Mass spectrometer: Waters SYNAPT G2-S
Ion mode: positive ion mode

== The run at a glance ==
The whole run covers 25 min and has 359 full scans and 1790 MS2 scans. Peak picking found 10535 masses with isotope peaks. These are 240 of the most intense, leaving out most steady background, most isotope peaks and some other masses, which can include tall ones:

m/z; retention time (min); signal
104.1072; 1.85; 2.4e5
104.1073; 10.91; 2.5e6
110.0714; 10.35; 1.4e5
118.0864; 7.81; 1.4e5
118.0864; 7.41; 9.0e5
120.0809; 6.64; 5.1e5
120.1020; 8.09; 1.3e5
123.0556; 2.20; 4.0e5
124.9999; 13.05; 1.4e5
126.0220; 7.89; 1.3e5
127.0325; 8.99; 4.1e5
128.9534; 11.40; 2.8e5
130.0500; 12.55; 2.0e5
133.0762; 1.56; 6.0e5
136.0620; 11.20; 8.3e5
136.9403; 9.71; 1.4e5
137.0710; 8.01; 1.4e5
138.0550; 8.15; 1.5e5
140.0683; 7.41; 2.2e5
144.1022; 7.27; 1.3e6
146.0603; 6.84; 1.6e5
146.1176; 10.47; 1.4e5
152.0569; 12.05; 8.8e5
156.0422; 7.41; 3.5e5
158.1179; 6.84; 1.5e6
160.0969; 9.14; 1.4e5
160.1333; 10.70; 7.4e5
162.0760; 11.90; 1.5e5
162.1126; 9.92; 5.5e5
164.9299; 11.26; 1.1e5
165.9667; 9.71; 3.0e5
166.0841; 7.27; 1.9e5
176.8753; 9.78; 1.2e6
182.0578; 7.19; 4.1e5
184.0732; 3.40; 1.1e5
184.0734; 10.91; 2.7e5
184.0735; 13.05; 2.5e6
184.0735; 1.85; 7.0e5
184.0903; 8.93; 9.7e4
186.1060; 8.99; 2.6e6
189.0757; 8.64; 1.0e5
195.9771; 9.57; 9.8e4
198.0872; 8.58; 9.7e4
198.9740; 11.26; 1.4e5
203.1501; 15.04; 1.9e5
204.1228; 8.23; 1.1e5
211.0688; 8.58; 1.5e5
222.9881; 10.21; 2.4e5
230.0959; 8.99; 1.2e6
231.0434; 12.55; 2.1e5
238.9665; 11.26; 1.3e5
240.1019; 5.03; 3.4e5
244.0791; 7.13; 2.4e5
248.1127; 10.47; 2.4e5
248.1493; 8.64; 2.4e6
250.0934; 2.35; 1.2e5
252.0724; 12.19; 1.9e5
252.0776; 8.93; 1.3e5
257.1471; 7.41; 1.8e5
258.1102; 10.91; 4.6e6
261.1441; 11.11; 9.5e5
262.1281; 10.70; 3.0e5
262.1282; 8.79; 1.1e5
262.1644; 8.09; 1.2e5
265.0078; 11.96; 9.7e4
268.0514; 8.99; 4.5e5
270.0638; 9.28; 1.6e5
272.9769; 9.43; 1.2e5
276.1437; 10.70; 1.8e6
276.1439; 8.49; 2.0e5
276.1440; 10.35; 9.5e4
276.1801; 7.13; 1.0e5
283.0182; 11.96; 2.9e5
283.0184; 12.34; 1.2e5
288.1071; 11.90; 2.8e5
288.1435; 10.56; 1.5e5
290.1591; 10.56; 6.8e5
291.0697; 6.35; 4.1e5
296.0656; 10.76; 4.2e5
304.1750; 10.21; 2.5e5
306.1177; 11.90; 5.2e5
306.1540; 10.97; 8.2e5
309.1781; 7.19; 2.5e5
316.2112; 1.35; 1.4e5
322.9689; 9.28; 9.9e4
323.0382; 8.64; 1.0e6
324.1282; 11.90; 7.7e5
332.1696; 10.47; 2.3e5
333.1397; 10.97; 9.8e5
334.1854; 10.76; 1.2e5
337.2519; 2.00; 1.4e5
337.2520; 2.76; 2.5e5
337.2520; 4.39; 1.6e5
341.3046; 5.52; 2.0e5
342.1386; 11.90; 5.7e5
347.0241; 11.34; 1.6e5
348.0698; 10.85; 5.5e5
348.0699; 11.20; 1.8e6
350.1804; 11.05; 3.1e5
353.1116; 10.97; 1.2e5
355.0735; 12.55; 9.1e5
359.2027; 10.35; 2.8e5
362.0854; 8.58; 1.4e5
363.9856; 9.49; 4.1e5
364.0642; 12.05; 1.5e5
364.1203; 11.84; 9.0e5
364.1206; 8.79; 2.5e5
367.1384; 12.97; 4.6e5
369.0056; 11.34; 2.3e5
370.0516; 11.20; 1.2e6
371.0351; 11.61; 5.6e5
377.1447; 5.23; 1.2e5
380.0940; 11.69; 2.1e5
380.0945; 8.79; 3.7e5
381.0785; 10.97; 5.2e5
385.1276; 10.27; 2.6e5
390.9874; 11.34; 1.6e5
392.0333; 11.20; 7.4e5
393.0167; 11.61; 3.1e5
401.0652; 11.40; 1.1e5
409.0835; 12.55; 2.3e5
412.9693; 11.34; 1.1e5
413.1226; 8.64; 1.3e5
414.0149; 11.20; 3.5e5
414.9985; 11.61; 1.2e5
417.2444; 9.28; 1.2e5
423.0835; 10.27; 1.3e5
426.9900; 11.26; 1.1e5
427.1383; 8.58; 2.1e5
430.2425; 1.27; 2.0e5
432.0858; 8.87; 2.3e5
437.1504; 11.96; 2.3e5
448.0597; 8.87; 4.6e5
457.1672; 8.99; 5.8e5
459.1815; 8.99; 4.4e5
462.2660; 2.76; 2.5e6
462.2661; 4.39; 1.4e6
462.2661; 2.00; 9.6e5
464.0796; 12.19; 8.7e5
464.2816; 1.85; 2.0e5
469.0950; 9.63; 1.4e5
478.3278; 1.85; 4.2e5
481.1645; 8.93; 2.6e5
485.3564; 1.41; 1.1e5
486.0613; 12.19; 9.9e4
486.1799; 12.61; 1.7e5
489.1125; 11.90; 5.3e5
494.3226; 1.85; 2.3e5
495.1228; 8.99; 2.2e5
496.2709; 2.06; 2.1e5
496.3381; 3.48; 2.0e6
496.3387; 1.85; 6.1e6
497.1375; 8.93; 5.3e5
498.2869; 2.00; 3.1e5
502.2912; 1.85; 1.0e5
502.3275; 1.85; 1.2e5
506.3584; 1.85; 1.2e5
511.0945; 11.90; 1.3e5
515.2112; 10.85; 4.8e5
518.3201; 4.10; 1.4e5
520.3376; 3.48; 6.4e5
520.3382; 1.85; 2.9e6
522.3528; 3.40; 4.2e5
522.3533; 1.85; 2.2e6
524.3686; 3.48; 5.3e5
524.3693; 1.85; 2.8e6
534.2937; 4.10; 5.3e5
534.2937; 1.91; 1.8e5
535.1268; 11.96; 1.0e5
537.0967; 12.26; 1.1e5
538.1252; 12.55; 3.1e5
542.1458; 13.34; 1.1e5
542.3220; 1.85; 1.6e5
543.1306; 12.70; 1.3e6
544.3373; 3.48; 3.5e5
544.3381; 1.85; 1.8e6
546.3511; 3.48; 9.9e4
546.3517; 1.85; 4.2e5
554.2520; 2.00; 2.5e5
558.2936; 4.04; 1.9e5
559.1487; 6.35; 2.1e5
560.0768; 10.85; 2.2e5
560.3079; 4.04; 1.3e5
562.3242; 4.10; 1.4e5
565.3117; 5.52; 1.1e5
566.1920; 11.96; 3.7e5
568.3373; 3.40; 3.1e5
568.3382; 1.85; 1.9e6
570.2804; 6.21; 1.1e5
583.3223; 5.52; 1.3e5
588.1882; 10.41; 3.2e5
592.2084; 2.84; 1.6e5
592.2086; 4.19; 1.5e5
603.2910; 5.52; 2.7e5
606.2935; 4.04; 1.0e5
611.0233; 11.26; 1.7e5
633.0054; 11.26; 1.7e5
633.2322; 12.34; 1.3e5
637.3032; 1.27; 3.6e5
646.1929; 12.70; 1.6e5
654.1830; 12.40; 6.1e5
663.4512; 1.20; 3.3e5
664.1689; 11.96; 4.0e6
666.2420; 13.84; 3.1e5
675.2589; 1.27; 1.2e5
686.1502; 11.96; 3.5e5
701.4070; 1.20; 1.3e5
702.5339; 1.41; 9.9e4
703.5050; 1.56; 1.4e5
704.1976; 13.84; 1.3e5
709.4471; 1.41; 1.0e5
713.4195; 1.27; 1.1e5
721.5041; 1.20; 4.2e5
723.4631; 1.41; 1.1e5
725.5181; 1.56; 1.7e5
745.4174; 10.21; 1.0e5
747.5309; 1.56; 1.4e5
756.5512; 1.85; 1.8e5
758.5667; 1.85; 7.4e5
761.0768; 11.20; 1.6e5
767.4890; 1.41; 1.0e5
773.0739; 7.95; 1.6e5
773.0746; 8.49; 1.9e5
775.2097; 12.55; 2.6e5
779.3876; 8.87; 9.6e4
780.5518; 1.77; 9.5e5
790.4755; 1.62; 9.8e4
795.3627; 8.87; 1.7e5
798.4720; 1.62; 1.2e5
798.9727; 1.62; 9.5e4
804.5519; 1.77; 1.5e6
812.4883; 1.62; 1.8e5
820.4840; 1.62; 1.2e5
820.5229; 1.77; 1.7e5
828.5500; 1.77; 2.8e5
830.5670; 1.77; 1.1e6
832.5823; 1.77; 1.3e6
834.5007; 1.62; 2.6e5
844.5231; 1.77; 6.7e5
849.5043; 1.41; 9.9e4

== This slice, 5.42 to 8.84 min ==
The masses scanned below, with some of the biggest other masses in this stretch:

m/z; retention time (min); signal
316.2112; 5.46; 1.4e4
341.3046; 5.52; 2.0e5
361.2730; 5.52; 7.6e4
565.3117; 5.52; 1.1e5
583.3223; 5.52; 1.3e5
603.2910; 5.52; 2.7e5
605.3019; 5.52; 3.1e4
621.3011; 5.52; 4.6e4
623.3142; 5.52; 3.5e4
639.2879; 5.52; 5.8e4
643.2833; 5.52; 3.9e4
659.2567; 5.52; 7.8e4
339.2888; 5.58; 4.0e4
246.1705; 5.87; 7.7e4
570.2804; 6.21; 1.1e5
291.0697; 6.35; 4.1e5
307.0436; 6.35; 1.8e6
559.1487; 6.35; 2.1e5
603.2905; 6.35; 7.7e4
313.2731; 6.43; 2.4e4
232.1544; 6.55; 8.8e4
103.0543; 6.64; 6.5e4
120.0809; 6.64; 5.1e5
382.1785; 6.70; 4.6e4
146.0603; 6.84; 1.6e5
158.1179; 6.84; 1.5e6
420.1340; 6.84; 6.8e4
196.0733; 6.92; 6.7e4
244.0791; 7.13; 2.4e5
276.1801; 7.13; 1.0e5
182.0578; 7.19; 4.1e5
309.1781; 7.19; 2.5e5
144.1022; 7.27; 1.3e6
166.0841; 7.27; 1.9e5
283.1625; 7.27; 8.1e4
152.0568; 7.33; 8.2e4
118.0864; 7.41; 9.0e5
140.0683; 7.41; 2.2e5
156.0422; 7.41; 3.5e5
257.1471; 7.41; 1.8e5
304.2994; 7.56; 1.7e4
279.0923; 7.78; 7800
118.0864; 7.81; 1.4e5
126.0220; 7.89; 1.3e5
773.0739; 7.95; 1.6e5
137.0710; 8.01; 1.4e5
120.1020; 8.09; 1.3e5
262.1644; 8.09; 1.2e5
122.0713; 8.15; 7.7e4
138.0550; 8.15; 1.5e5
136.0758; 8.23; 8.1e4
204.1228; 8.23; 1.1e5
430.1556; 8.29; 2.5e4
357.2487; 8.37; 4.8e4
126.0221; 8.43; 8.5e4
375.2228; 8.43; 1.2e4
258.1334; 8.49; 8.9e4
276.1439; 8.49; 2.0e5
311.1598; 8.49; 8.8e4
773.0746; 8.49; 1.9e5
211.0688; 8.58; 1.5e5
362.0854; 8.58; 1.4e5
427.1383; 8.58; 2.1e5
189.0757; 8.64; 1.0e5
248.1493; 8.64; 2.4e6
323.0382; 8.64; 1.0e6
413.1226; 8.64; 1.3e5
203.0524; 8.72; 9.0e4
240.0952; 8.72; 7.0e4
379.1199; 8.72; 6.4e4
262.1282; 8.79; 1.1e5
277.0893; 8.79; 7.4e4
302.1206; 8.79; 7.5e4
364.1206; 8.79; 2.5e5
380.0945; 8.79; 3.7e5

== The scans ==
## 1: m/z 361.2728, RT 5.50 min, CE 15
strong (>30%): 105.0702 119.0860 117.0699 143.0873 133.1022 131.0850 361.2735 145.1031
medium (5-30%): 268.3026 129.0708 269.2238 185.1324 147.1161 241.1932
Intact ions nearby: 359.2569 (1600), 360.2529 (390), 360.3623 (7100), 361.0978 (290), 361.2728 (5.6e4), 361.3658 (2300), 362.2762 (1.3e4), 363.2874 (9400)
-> Best ion formula, uncertain: C23H37O3+. A better scan would help confirm this.
Peak formulas, by exact mass:
361.2735: C23H37O3+ (precursor)
185.1324: C14H17+
147.1161: C11H15+
133.1022: C10H13+
131.0850: C10H11+
129.0708: C10H9+
119.0860: C9H11+
117.0699: C9H9+
105.0702: C8H9+

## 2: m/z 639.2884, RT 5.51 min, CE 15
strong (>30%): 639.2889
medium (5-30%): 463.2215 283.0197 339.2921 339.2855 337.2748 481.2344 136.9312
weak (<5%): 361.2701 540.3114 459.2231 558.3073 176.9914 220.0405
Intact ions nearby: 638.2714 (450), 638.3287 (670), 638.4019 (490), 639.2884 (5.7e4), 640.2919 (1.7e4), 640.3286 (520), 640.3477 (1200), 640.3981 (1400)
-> No formula scored well. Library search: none.

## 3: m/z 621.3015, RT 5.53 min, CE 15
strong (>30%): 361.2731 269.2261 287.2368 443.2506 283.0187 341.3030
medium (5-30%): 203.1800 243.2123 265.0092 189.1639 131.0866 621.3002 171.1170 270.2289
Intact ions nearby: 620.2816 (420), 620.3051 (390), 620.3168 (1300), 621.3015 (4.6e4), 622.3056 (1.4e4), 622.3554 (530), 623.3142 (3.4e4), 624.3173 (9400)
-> Probably LPI 20:4, C29H49O12P, as [M+H]+.
Peak formulas, by exact mass:
621.3002: C29H50O12P+ (precursor)
361.2731: C23H37O3+
287.2368: C20H31O+
269.2261: C20H29+
243.2123: C18H27+
203.1800: C15H23+
189.1639: C14H21+
171.1170: C13H15+
131.0866: C10H11+

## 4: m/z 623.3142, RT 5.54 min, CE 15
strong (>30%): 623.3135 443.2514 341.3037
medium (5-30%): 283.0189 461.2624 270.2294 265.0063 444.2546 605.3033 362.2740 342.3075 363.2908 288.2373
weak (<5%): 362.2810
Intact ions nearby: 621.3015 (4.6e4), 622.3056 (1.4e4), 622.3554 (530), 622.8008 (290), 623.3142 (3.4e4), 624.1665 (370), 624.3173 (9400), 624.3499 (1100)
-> A weak lead: LPI 18:0, C27H53O12P, [M+Na]+.
Peak formulas, by exact mass:
623.3135: C27H53NaO12P+ (precursor)
605.3033: C27H51NaO11P+
461.2624: C21H43NaO7P+
443.2514: C21H41NaO6P+
363.2908: C23H39O3+
341.3037: C21H41O3+
283.0189: C6H13NaO9P+

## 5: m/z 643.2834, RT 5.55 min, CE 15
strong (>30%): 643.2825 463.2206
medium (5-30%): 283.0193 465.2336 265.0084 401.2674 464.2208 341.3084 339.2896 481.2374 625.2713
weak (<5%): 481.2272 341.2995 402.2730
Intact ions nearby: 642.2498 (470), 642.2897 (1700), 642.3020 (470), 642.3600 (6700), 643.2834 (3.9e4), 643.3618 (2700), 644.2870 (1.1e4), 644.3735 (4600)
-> Elutes with scan 3, and together they fit one molecule, C29H49O12P, as [M+H]+ there and [M+Na]+ here. Probably LPI 20:4, C29H49O12P, as [M+Na]+.
Peak formulas, by exact mass:
643.2825: C29H49NaO12P+ (precursor)
481.2374: C25H38O7P+
463.2206: C23H37NaO6P+
339.2896: C21H39O3+
283.0193: C6H13NaO9P+
265.0084: C6H11NaO8P+

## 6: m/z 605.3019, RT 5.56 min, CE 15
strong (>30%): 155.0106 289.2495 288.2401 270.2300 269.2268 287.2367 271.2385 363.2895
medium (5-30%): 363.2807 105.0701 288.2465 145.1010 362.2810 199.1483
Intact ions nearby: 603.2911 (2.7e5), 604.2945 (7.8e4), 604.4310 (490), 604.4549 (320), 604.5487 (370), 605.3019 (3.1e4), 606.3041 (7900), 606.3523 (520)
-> Best ion formula, uncertain: C27H51NaO11P+. Another ion of the same compound would help confirm this.
Peak formulas, by exact mass:
363.2895: C23H39O3+
289.2495: C18H34NaO+
288.2465: C20H32O+•
287.2367: C20H31O+
269.2268: C20H29+
199.1483: C15H19+
145.1010: C11H13+
105.0701: C8H9+

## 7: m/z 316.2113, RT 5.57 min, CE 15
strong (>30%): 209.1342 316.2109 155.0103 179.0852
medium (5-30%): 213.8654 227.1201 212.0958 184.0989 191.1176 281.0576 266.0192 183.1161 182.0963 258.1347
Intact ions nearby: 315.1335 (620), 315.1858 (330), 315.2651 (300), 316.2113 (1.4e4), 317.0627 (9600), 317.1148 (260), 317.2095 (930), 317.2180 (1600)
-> Best ion formula, uncertain: C16H30NO5+. A better scan would help confirm this. Much of the strong signal is not assigned to this ion.

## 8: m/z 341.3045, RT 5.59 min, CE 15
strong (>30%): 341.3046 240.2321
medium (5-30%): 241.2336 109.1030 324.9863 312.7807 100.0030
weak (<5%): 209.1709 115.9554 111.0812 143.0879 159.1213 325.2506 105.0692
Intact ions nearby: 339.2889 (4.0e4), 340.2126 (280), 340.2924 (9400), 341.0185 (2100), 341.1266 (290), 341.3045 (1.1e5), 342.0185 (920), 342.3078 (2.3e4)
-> Best ion formula, uncertain: C21H41O3+. May be an in-source fragment. Much of the strong signal is not assigned to this ion.

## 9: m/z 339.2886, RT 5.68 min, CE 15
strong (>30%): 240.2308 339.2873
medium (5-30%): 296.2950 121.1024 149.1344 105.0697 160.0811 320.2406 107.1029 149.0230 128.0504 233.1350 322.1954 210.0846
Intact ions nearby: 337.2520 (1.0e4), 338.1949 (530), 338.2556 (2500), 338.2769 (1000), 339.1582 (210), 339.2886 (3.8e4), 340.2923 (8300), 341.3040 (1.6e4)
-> Best ion formula, uncertain: C21H39O3+. May be an in-source fragment. Much of the strong signal is not assigned to this ion.

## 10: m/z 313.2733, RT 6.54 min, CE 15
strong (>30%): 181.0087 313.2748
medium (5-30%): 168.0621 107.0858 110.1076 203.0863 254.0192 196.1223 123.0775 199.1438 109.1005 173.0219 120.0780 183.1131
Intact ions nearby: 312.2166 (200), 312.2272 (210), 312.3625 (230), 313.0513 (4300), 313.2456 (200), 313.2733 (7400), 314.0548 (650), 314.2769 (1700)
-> Best ion formula, uncertain: C19H37O3+. A better scan would help confirm this. Much of the strong signal is not assigned to this ion. The spectrum may be mixed.

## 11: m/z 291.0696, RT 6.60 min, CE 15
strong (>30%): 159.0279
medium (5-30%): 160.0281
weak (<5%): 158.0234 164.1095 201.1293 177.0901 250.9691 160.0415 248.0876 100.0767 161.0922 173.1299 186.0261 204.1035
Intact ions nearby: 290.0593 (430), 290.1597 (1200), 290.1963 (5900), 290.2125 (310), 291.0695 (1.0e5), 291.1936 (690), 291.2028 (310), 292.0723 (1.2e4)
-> [M+Na]+ of C10H12N4O5, probably Inosine, O=c1nc[nH]c2c1ncn2C1OC(CO)C(O)C1O. A better scan would help confirm this.
Chance of each structure for C10H12N4O5 [M+Na]+:
Inosine, O=c1nc[nH]c2c1ncn2C1OC(CO)C(O)C1O (88%)
none of these (12%)
Peak formulas, by exact mass:
159.0279: C5H4N4NaO+

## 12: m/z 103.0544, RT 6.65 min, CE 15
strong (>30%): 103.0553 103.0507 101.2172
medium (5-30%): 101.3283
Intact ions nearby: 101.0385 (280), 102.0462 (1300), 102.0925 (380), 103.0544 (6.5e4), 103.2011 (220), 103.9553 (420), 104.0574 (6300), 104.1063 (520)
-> Best ion formula, uncertain: C8H7+. Another ion of the same compound would help confirm this.

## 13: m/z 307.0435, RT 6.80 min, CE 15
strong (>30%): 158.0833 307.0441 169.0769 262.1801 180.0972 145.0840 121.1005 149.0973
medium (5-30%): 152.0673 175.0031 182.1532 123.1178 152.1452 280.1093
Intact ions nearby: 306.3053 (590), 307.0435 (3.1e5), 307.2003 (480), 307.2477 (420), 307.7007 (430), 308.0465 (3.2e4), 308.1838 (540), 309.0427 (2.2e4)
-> This mass peaks at the same time as that of scan 11, and the two masses fit one molecule, C10H12N4O5, as [M+Na]+ there and [M+K]+ here. Without that clue: Neutral losses: C5H8O4 to 175.0031. No formula scored well. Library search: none.

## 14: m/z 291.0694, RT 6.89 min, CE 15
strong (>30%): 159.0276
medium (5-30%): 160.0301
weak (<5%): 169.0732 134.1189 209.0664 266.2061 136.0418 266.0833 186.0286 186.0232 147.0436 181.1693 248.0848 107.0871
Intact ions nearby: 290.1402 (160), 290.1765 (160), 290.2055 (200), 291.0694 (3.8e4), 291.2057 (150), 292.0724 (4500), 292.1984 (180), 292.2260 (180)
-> Best ion formula, uncertain: C10H12N4NaO5+. This spectrum alone may not be enough to confirm it.
Chance of each structure for C10H12N4O5 [M+Na]+:
Inosine, O=c1nc[nH]c2c1ncn2C1OC(CO)C(O)C1O (43%)
Allopurinol riboside, OCC1OC(n2ncc3c(O)ncnc32)C(O)C1O (5%)
none of these (52%)
Peak formulas, by exact mass:
169.0732: C9H10N2Na+
159.0276: C5H4N4NaO+

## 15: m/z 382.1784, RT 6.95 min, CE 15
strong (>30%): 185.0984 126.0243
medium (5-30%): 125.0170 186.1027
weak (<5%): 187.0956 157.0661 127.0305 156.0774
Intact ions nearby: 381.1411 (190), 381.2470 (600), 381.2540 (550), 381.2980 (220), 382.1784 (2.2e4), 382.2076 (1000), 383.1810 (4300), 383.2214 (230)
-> Candidate ion formulas, none certain: C18H28N3O4S+, score 0.46. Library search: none.

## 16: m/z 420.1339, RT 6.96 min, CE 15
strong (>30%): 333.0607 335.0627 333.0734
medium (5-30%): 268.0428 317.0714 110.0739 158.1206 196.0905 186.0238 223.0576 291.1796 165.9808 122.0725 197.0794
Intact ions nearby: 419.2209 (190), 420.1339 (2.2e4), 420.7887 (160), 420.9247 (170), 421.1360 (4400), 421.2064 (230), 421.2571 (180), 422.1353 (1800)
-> No formula scored well. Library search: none.

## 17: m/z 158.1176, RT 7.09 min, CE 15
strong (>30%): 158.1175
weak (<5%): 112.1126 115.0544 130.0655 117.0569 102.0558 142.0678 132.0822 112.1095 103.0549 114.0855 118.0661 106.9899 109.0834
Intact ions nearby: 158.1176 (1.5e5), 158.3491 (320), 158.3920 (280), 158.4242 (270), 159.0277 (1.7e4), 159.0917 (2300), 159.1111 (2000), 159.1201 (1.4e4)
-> Ion C8H16NO2+, likely [M+H]+ of C8H15NO2; structure open.

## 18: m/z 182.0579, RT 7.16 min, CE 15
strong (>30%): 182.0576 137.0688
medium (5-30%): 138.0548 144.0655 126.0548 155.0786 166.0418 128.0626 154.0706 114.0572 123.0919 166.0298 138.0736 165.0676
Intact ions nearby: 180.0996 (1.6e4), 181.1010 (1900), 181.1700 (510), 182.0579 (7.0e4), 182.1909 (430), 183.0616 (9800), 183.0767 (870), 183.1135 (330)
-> Best ion formula, uncertain: C7H13KNO2+. Another ion of the same compound would help confirm this. Much of the strong signal is not assigned to this ion.

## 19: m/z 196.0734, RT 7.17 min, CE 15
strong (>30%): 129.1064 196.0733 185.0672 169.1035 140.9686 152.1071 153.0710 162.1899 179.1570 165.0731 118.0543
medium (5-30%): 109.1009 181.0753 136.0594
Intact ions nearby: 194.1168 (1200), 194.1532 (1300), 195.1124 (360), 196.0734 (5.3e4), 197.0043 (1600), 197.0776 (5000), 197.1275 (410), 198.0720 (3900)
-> Comes out with scan 17, and together they fit one molecule, C8H15NO2, as [M+H]+ there and [M+K]+ here. From this scan alone: No formula scored well. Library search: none.

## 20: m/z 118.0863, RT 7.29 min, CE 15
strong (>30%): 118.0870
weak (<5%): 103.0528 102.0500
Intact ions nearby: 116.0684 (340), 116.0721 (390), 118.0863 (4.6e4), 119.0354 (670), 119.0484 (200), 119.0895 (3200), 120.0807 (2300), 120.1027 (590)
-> Best ion formula, uncertain: C5H12NO2+. May be an in-source fragment.

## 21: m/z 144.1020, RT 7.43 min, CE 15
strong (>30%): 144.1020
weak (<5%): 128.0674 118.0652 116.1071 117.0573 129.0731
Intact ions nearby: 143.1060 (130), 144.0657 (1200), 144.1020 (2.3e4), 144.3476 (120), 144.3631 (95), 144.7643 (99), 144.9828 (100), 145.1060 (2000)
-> Best ion formula, uncertain: C7H14NO2+. A better scan would help confirm this.

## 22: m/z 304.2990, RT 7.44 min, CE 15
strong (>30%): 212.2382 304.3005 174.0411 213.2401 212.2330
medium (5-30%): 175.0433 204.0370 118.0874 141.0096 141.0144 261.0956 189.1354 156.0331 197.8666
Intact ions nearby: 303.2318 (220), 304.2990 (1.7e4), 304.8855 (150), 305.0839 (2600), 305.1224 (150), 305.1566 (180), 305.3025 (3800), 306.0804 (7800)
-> Tentatively Benzododecinium, CCCCCCCCCCCC[N+](C)(C)Cc1ccccc1 or a related isomer (C21H38N, [M]+). Much of the strong signal is not assigned to this ion.

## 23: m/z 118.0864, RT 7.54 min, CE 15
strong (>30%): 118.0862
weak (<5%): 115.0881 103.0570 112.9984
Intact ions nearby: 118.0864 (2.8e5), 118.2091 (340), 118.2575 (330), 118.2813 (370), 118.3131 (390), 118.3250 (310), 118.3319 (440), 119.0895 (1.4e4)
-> Best ion formula, uncertain: C5H12NO2+.

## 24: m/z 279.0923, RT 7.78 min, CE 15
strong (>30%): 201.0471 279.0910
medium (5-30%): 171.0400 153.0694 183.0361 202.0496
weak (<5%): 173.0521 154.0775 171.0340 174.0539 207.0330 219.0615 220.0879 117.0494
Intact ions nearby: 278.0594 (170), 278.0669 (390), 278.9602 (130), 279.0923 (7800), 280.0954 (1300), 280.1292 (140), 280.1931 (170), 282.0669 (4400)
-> [M+H]+ of C18H15OP; best candidate, uncertain: Triphenylphosphine oxide, O=P(c1ccccc1)(c1ccccc1)c1ccccc1. A better scan would help confirm this.
Chance of each structure for C18H15OP [M+H]+:
Triphenylphosphine oxide, O=P(c1ccccc1)(c1ccccc1)c1ccccc1 (52%)
none of these (48%)
Peak formulas, by exact mass:
279.0910: C18H16OP+ (precursor)
201.0471: C12H10OP+

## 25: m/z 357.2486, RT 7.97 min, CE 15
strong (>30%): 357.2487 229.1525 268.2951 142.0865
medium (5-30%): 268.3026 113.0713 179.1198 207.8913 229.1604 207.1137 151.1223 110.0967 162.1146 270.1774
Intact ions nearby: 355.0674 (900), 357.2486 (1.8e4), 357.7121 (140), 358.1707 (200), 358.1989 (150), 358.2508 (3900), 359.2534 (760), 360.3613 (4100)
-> Small ions: 151.1223 C9H15N2+, 142.0865 C7H12NO2+, 113.0713 C5H9N2O+, 110.0967 C7H12N+. No formula scored well. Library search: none.

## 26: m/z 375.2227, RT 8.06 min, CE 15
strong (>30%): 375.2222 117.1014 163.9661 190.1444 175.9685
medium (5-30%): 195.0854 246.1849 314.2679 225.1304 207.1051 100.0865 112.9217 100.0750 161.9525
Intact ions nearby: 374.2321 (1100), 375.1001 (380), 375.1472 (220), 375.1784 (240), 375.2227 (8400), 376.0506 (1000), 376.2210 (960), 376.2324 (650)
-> Small ions: 117.1014 C5H13N2O+, 100.0865 C4H10N3+. No formula scored well. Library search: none.

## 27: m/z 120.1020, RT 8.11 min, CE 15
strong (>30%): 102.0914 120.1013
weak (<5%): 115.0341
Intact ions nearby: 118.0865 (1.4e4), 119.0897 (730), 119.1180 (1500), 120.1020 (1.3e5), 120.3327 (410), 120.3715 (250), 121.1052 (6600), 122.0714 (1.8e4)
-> Composition C5H14NO2+; not identified further.
Peak formulas, by exact mass:
120.1013: C5H14NO2+ (precursor)
102.0914: C5H12NO+

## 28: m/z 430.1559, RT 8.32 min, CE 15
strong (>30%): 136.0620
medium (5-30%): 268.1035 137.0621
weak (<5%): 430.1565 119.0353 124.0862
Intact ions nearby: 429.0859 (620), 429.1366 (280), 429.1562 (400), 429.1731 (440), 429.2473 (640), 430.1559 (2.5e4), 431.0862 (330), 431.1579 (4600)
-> Ion C16H24N5O9+, likely [M+H]+ of C16H23N5O9; structure open.
Chance of each structure for C16H23N5O9 [M+H]+:
Nc1ncnc2c1ncn2C1OC(CO)C(OC2OC(CO)C(O)C(O)C2O)C1O (22%)
Nc1ncnc2c1ncn2C1OC(COC2OC(CO)C(O)C(O)C2O)C(O)C1O (in silico) (13%)
none of these (65%)
Peak formulas, by exact mass:
430.1565: C16H24N5O9+ (precursor)
268.1035: C10H14N5O4+
136.0620: C5H6N5+

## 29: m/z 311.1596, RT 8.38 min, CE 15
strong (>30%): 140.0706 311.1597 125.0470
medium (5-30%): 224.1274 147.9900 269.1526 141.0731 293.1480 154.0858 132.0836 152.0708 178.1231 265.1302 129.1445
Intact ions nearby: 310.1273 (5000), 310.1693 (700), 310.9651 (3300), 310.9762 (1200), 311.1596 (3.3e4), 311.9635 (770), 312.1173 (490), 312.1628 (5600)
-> Ion C15H23N2O5+, likely [M+H]+ of C15H22N2O5; structure open.
Peak formulas, by exact mass:
311.1597: C15H23N2O5+ (precursor)
293.1480: C15H21N2O4+
224.1274: C12H18NO3+
178.1231: C11H16NO+
154.0858: C8H12NO2+
152.0708: C8H10NO2+
140.0706: C7H10NO2+
125.0470: C6H7NO2+•

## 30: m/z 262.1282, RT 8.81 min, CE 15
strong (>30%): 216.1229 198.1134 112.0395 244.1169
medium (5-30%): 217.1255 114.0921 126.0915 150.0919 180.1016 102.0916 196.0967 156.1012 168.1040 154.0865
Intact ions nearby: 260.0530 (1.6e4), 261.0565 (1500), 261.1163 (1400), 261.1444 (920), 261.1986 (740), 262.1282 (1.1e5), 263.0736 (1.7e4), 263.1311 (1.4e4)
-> Composition C11H20NO6+; not identified further.
Chance of each structure for C11H21NO7 [M+H-H2O]+:
CC(C)C(NCC(=O)C(O)C(O)C(O)CO)C(=O)O (14%)
N-(1-deoxy-fructopyranos-1-yl)-valine betaine, CC(C)C(NCC1(O)OCC(O)C(O)C1O)C(=O)O (8%)
N-(1-Deoxy-1-fructosyl)valine, CC(C)C(NCC1(O)OC(CO)C(O)C1O)C(=O)O (7%)
none of these (71%)
Peak formulas, by exact mass:
244.1169: C11H18NO5+
216.1229: C10H18NO4+
198.1134: C10H16NO3+
196.0967: C10H14NO3+
180.1016: C10H14NO2+
156.1012: C8H14NO2+
154.0865: C8H12NO2+
150.0919: C9H12NO+
126.0915: C7H12NO+
114.0921: C6H12NO+
112.0395: C5H6NO2+
102.0916: C5H12NO+

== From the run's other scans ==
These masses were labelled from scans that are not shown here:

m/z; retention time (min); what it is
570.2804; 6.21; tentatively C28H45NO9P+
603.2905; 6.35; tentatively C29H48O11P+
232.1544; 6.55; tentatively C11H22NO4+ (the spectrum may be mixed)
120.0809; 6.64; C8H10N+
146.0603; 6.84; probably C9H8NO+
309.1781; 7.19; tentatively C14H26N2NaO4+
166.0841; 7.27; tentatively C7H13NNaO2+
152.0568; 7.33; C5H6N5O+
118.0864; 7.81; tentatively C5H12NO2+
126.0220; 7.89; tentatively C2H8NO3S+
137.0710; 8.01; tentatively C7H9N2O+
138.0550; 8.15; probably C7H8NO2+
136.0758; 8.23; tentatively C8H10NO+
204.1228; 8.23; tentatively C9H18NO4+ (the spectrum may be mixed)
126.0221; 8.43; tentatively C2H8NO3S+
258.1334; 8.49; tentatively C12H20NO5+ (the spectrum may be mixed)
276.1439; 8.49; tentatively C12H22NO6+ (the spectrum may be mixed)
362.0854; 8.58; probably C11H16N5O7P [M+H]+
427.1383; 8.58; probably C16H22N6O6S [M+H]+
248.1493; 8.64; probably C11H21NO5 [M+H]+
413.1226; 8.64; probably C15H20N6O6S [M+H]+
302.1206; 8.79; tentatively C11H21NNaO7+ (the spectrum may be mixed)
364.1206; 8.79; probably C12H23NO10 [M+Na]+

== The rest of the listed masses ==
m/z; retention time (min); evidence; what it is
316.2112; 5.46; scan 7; tentatively C16H30NO5+ (the spectrum may be mixed)
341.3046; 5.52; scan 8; tentatively C21H41O3+ (the spectrum may be mixed)
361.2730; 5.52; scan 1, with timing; C23H37O3+, probably an in-source fragment of the molecule that gives 621.3011 (likely LPI 20:4)
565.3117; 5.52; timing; probably [M+H-2H2O]+ of the molecule that gives 623.3142 (tentatively LPI 18:0)
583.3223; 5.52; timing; probably [M+H-H2O]+ of the molecule that gives 623.3142 (tentatively LPI 18:0)
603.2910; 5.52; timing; probably [M+H-H2O]+ of the molecule that gives 621.3011 (likely LPI 20:4)
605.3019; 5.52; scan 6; tentatively C27H51NaO11P+
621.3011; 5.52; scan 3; likely LPI 20:4, C29H49O12P [M+H]+
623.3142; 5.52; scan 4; tentatively LPI 18:0, C27H53O12P [M+Na]+
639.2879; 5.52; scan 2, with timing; probably [M+K]+ of the molecule that gives 623.3142 (tentatively LPI 18:0)
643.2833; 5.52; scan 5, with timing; probably [M+Na]+ of the molecule that gives 621.3011 (likely LPI 20:4)
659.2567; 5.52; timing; probably [M+K]+ of the molecule that gives 621.3011 (likely LPI 20:4)
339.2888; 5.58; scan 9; tentatively C21H39O3+ (the spectrum may be mixed)
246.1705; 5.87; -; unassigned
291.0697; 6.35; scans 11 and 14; likely Inosine, C10H12N4O5 [M+Na]+
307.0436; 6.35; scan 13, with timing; probably [M+K]+ of the molecule that gives 291.0697 (likely Inosine)
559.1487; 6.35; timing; probably [2M+Na]+ of the molecule that gives 291.0697 (likely Inosine)
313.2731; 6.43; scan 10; tentatively C19H37O3+ (the spectrum may be mixed)
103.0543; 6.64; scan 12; tentatively C8H7+
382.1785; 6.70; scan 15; unassigned
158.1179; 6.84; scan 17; probably C8H15NO2 [M+H]+
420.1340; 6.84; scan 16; unassigned
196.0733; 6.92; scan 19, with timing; probably [M+K]+ of the molecule that gives 158.1179 (C8H15NO2)
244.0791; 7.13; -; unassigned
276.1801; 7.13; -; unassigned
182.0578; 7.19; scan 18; tentatively C7H13KNO2+ (the spectrum may be mixed)
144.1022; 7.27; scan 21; tentatively C7H14NO2+
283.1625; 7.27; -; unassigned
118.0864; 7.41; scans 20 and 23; tentatively C5H12NO2+, which with 140.0683, 156.0422 and 257.1471 fits [M+H]+ of C5H11NO2
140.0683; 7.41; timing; probably [M+Na]+ of the molecule that gives 118.0864 (tentatively C5H11NO2)
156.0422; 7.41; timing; probably [M+K]+ of the molecule that gives 118.0864 (tentatively C5H11NO2)
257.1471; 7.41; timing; probably [2M+Na]+ of the molecule that gives 118.0864 (tentatively C5H11NO2)
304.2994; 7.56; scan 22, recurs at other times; tentatively Benzododecinium or an isomer, C21H38N [M]+ (the spectrum may be mixed), usually a lab contaminant (perhaps background, or a peak's tail)
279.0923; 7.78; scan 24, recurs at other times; tentatively Triphenylphosphine oxide, C18H15OP [M+H]+, usually a lab contaminant (perhaps background, or a peak's tail)
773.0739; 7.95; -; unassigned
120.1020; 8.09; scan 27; C5H14NO2+
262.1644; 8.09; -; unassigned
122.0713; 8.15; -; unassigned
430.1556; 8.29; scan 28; probably C16H23N5O9 [M+H]+
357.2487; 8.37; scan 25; unassigned
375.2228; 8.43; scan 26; unassigned
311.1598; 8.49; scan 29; probably C15H22N2O5 [M+H]+
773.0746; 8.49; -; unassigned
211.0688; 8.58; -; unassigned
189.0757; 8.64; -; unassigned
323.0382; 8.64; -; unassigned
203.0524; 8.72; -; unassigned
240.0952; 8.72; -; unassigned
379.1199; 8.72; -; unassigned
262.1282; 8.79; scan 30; C11H20NO6+
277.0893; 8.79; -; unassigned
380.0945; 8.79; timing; probably [M+K]+ of the molecule that gives 364.1206 (C12H23NO10)

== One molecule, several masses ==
- At 5.52 min, 5 masses probably come from one molecule, likely LPI 20:4 (C29H49O12P): 621.3011 [M+H]+, 643.2833 [M+Na]+, 659.2567 [M+K]+, 603.2910 [M+H-H2O]+ and 361.2730 fragment.
- At 5.52 min, 4 masses probably come from one molecule, tentatively LPI 18:0 (C27H53O12P): 623.3142 [M+Na]+, 639.2879 [M+K]+, 583.3223 [M+H-H2O]+ and 565.3117 [M+H-2H2O]+.
- At 6.35 min, 3 masses probably come from one molecule, likely Inosine (C10H12N4O5): 291.0697 [M+Na]+, 307.0436 [M+K]+ and 559.1487 [2M+Na]+.
- At 6.84 min, 2 masses probably come from one molecule, C8H15NO2: 158.1179 [M+H]+ and 196.0733 [M+K]+.
- At 7.41 min, 4 masses probably come from one molecule, C5H11NO2: 118.0864 [M+H]+, 140.0683 [M+Na]+, 156.0422 [M+K]+ and 257.1471 [2M+Na]+.
- At 8.79 min, 2 masses probably come from one molecule, C12H23NO10: 364.1206 [M+Na]+ and 380.0945 [M+K]+.